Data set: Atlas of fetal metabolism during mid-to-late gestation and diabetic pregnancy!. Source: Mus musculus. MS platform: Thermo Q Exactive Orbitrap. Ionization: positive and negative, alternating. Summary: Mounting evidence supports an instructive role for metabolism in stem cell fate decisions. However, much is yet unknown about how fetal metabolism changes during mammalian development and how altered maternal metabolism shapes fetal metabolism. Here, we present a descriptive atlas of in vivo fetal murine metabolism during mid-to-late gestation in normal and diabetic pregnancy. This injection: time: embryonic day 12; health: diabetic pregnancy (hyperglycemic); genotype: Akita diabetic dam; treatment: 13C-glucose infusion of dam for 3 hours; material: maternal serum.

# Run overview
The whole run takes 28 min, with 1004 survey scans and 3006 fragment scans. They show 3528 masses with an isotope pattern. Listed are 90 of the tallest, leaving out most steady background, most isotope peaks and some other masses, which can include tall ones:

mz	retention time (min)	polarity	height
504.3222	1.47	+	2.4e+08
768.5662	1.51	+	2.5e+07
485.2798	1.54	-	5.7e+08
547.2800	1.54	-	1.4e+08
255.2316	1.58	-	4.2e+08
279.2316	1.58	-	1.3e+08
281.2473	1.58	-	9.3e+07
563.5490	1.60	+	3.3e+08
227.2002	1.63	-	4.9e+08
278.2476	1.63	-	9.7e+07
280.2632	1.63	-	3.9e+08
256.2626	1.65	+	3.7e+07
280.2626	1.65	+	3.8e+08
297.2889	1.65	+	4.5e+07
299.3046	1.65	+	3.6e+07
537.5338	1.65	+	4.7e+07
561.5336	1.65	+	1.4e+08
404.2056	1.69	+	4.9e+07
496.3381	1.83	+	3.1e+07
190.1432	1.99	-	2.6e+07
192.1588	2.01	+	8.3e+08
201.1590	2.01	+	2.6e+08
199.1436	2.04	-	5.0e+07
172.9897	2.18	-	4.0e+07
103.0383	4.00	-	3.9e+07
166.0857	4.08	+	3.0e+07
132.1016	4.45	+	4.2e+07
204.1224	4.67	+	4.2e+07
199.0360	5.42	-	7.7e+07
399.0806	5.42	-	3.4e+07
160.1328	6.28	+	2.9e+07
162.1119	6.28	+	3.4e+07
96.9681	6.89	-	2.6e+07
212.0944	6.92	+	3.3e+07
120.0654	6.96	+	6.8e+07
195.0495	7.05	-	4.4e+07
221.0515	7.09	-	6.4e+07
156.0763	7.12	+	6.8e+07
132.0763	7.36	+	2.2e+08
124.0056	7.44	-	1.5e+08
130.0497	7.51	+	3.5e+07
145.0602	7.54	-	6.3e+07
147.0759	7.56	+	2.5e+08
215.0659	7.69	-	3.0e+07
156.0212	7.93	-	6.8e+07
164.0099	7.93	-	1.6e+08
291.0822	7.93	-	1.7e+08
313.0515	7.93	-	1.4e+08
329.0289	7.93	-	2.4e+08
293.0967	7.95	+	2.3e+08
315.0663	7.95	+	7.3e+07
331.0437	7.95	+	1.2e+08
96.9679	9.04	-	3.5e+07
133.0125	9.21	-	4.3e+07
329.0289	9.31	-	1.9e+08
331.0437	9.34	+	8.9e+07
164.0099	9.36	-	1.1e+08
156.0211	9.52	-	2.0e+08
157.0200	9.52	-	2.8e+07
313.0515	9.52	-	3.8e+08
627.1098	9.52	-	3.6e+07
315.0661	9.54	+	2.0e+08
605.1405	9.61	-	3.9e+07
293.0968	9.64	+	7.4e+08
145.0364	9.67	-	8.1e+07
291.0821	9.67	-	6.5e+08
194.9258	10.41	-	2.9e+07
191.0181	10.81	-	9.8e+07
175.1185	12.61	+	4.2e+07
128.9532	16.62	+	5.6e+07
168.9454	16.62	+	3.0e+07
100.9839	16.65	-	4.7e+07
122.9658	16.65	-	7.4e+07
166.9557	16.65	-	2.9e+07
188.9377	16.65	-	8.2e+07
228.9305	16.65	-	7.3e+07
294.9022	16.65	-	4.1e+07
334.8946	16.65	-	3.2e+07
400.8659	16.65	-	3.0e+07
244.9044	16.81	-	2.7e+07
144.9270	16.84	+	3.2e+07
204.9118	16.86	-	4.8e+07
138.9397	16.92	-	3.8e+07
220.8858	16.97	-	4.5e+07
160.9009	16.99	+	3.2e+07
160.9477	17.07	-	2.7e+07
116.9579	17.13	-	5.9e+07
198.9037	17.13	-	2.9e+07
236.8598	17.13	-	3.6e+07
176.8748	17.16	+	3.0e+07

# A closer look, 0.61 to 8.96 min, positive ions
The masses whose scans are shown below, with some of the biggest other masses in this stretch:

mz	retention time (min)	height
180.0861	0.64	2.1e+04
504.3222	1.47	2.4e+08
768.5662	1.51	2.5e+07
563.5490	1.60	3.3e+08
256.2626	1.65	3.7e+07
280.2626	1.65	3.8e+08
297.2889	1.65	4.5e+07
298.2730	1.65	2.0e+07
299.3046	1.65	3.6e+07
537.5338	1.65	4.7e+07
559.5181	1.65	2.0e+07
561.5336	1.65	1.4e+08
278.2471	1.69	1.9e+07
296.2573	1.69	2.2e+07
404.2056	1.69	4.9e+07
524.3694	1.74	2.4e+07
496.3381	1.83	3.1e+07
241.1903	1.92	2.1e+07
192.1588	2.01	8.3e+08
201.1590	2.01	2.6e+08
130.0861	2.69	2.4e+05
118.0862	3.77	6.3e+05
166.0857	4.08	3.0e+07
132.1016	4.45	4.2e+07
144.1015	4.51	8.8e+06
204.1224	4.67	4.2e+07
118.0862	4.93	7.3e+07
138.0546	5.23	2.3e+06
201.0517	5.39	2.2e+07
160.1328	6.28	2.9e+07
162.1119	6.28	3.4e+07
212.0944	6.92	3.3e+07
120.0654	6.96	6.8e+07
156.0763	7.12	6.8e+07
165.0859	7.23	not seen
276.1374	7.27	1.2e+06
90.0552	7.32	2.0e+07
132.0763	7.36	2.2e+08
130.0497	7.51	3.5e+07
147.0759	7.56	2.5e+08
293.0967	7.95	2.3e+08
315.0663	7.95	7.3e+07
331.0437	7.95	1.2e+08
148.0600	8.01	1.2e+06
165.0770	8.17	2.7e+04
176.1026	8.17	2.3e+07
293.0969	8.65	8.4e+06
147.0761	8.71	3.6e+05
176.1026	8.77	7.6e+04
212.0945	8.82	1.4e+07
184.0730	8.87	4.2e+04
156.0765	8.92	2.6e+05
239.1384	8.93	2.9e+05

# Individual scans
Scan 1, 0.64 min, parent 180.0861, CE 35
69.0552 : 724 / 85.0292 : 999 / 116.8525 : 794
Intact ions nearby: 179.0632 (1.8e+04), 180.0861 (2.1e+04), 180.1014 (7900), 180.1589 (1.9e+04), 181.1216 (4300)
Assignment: Best ion formula, uncertain: C6H14NO5+. The spectrum may be mixed.

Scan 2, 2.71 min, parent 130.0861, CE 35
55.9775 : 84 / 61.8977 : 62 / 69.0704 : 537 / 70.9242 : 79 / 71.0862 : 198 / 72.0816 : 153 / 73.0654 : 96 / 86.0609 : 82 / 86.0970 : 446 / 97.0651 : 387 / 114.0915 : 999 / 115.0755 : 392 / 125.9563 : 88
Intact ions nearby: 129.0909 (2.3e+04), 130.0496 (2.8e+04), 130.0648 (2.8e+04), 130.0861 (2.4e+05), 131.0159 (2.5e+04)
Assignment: Mass differences fit CO2 to 86.0970. Best ion formula, uncertain: C6H12NO2+.

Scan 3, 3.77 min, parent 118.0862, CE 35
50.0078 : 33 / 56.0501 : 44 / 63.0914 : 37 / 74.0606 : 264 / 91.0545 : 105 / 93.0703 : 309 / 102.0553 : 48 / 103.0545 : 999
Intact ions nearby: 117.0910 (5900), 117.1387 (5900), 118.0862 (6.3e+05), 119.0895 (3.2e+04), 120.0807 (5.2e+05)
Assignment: Ion formula C5H12NO2+; adduct and structure open. Some main peaks are unassigned, so the spectrum may be mixed.

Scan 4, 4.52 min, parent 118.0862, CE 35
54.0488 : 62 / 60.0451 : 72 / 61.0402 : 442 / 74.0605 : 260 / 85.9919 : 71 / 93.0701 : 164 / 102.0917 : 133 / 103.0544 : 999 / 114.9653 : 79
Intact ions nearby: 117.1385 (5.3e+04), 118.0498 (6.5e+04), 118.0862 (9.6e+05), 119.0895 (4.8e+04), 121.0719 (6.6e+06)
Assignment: Ion formula C5H12NO2+; adduct and structure open. A better scan would help confirm this. Some main peaks are unassigned, so the spectrum may be mixed.

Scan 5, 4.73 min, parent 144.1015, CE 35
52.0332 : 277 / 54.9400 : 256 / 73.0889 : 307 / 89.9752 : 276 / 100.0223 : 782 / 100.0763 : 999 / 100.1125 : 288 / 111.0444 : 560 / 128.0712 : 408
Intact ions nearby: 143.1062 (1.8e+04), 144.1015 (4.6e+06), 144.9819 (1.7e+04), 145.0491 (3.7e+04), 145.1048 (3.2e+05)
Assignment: Mass differences fit CO2 to 100.1125. Best ion formula, uncertain: C7H14NO2+. Some main peaks are unassigned, so the spectrum may be mixed.

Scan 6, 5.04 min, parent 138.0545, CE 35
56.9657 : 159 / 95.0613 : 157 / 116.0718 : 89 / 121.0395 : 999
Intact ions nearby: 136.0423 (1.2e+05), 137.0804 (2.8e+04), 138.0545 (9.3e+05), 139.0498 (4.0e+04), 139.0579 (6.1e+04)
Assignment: Best ion formula, uncertain: C7H8NO2+. Some main peaks are unassigned, so the spectrum may be mixed.

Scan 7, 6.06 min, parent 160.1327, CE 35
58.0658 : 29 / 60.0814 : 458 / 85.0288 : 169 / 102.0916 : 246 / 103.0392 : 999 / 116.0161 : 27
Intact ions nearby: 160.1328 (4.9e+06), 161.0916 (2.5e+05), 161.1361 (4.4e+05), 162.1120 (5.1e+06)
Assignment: Ion formula C8H18NO2+; adduct and structure open. Some main peaks are unassigned, so the spectrum may be mixed.

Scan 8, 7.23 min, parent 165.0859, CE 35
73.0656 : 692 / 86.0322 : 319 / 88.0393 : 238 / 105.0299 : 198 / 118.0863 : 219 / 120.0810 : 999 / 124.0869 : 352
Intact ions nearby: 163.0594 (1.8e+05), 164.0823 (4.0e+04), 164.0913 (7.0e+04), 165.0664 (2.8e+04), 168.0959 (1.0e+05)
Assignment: Fragments with one fitting formula: 118.0863 C5H12NO2+, 88.0393 C3H6NO2+.

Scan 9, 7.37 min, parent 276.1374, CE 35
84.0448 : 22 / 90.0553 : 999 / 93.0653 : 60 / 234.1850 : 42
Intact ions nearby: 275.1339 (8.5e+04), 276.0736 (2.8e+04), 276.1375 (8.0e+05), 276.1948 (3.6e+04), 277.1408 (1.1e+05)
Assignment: Fragments with one fitting formula: 90.0553 C3H8NO2+. Ranked ion formulas (unconfirmed): C11H22N3O3S+, score 0.38.

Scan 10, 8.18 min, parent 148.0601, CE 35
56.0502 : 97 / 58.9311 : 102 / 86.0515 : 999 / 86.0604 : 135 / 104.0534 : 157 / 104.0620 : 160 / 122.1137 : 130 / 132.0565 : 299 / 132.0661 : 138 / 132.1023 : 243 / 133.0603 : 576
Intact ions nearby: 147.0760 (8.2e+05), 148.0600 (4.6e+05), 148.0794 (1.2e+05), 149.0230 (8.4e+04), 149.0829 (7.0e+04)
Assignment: Ion formula C5H10NO4+; adduct and structure open. Some main peaks are unassigned, so the spectrum may be mixed.

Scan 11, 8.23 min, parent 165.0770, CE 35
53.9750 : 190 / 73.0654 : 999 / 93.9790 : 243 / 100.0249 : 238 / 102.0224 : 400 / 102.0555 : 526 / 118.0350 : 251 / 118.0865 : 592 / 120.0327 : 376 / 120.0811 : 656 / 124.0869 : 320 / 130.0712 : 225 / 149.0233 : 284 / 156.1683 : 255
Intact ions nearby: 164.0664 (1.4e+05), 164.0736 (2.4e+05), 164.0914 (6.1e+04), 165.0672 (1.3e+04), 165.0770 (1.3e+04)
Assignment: Fragments with one fitting formula: 120.0811 C8H10N+, 102.0555 C4H8NO2+, 73.0654 C4H9O+. Possible markers: 120.0811 (phenylalanine immonium). The spectrum may be mixed.

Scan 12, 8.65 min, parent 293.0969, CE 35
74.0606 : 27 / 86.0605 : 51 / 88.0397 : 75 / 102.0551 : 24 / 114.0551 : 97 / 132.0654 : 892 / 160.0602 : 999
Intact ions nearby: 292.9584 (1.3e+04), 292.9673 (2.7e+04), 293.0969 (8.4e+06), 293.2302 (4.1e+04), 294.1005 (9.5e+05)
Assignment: Putatively EDTA (C10H16N2O8, [M+H]+): O=C(O)CN(CCN(CC(=O)O)CC(=O)O)CC(=O)O

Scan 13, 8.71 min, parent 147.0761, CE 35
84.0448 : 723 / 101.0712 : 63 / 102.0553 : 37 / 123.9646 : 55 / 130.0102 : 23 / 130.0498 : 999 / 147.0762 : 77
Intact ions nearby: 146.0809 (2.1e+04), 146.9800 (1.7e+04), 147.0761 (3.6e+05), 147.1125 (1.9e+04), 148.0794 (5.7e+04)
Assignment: Putatively Glutamine (C5H10N2O3, [M+H]+): NC(=O)CCC(N)C(=O)O

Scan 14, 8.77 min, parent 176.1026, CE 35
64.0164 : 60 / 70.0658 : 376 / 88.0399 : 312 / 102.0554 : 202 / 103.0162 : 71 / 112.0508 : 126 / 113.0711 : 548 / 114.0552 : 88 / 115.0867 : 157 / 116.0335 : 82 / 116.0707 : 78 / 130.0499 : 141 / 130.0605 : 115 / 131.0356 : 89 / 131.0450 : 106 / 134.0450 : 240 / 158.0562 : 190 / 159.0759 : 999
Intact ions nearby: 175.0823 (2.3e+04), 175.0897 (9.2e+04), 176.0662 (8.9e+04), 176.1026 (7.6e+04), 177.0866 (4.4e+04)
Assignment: Formula C6H13N3O3, ion [M+H]+. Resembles Citrulline (NC(=O)NCCCC(N)C(=O)O) but not peak for peak; possibly an isomer.

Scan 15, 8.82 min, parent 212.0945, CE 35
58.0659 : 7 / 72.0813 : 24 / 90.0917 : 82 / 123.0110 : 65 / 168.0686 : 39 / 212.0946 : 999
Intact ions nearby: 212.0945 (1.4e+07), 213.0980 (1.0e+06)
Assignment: Ion formula C7H18NO4S+; adduct and structure open. Estimated probability 1.00.

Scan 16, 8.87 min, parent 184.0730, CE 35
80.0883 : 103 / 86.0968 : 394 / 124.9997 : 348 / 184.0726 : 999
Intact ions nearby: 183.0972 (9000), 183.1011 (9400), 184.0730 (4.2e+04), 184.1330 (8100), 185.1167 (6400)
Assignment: Ion formula C5H15NO4P+; adduct and structure open. Estimated probability 0.92. Likely class: Organic phosphoric acids and derivatives.

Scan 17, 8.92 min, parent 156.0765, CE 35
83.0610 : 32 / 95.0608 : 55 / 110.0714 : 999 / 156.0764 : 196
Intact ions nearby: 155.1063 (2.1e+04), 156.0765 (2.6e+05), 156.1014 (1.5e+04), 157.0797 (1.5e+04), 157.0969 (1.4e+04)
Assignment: C6H9N3O2, seen as [M+H]+; assigned to histidine, NC(Cc1c[nH]cn1)C(=O)O. Estimated probability 0.90.
Possible structures for C6H9N3O2 [M+H]+ (probability): histidine, NC(Cc1c[nH]cn1)C(=O)O 90% | something else 10%

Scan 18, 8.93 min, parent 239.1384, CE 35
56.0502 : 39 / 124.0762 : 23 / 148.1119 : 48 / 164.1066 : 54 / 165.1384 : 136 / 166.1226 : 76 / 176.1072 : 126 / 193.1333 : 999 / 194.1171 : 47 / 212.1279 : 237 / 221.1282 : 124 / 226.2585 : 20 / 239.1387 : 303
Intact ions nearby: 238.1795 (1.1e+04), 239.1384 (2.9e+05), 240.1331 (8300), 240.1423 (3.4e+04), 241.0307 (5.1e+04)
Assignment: Ion formula C12H19N2O3+; adduct and structure open. Estimated probability 0.98. Likely class: Carboxylic acids and derivatives.
Possible structures for C12H18N2O3 [M+H]+ (probability): O=C(O)C1C2CNCC(C2)C2CCCC(=O)N21 4% | 2-amino-6-(2-formyl-5-methylpyrrol-1-yl)hexanoic acid, Cc1ccc(C=O)n1CCCCC(N)C(=O)O (in silico) 4% | O=C(O)C1CC2(CN1)CC1(CCCC1)NC2=O 3% | something else 89%

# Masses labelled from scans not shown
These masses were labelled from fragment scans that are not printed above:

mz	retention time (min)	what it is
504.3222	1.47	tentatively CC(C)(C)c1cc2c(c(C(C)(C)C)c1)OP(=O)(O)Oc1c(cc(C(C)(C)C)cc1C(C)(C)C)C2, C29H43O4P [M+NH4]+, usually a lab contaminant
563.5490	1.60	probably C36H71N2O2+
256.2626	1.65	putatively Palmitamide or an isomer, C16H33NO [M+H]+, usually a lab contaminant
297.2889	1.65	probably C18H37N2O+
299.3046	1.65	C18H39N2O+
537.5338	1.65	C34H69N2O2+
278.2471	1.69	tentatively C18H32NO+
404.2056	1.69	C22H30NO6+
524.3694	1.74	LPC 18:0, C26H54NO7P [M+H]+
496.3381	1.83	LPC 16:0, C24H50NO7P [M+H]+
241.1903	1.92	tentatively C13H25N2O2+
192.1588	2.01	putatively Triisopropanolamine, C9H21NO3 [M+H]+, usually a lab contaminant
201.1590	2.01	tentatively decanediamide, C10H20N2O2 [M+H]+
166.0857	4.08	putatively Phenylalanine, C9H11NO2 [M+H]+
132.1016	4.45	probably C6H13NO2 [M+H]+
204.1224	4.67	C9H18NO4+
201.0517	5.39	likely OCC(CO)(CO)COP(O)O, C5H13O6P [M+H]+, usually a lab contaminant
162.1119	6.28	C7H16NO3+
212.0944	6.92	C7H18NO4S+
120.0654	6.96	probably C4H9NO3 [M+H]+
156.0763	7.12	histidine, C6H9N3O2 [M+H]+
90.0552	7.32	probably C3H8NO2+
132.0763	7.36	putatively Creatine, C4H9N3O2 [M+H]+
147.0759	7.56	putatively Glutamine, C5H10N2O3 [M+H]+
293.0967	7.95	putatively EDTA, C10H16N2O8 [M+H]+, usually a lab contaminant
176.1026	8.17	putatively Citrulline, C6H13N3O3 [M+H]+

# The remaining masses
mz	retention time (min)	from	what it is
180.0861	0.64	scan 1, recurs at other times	tentatively C6H14NO5+ (the spectrum may be mixed) (perhaps background, or a peak's tail)
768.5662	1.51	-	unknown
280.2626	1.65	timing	probably [M+H]+ of the molecule that gives 297.2889 (C18H33NO)
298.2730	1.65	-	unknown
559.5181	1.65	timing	probably [2M+H]+ of the molecule that gives 297.2889 (C18H33NO)
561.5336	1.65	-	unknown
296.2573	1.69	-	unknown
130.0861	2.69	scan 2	tentatively C6H12NO2+
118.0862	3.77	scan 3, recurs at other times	probably C5H12NO2+ (the spectrum may be mixed) (perhaps background, or a peak's tail)
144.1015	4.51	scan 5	tentatively C7H14NO2+ (the spectrum may be mixed)
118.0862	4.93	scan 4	probably C5H12NO2+ (the spectrum may be mixed)
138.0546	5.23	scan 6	tentatively C7H8NO2+ (the spectrum may be mixed)
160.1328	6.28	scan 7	probably C8H18NO2+ (the spectrum may be mixed)
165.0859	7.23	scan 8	unknown
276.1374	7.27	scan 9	unknown
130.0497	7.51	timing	probably [M+H-NH3]+ of the molecule that gives 147.0759 (putatively Glutamine)
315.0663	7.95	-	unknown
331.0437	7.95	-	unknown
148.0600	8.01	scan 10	probably C5H10NO4+ (the spectrum may be mixed)
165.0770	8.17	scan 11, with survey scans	probably an isotope peak of 163.0791
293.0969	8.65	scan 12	putatively EDTA, C10H16N2O8 [M+H]+, usually a lab contaminant
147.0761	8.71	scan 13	putatively Glutamine, C5H10N2O3 [M+H]+
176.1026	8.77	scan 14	tentatively Citrulline or an isomer, C6H13N3O3 [M+H]+
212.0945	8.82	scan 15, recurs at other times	C7H18NO4S+ (perhaps background, or a peak's tail)
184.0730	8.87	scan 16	C5H15NO4P+
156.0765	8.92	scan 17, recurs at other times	histidine, C6H9N3O2 [M+H]+ (perhaps background, or a peak's tail)
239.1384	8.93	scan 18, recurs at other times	C12H19N2O3+ (perhaps background, or a peak's tail)

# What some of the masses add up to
- At 1.65 min, 3 masses probably come from one molecule, C18H33NO: 297.2889 [M+NH4]+, 280.2626 [M+H]+ and 559.5181 [2M+H]+.
- At 7.56 min, 2 masses probably come from one molecule, putatively Glutamine (C5H10N2O3): 147.0759 [M+H]+ and 130.0497 [M+H-NH3]+.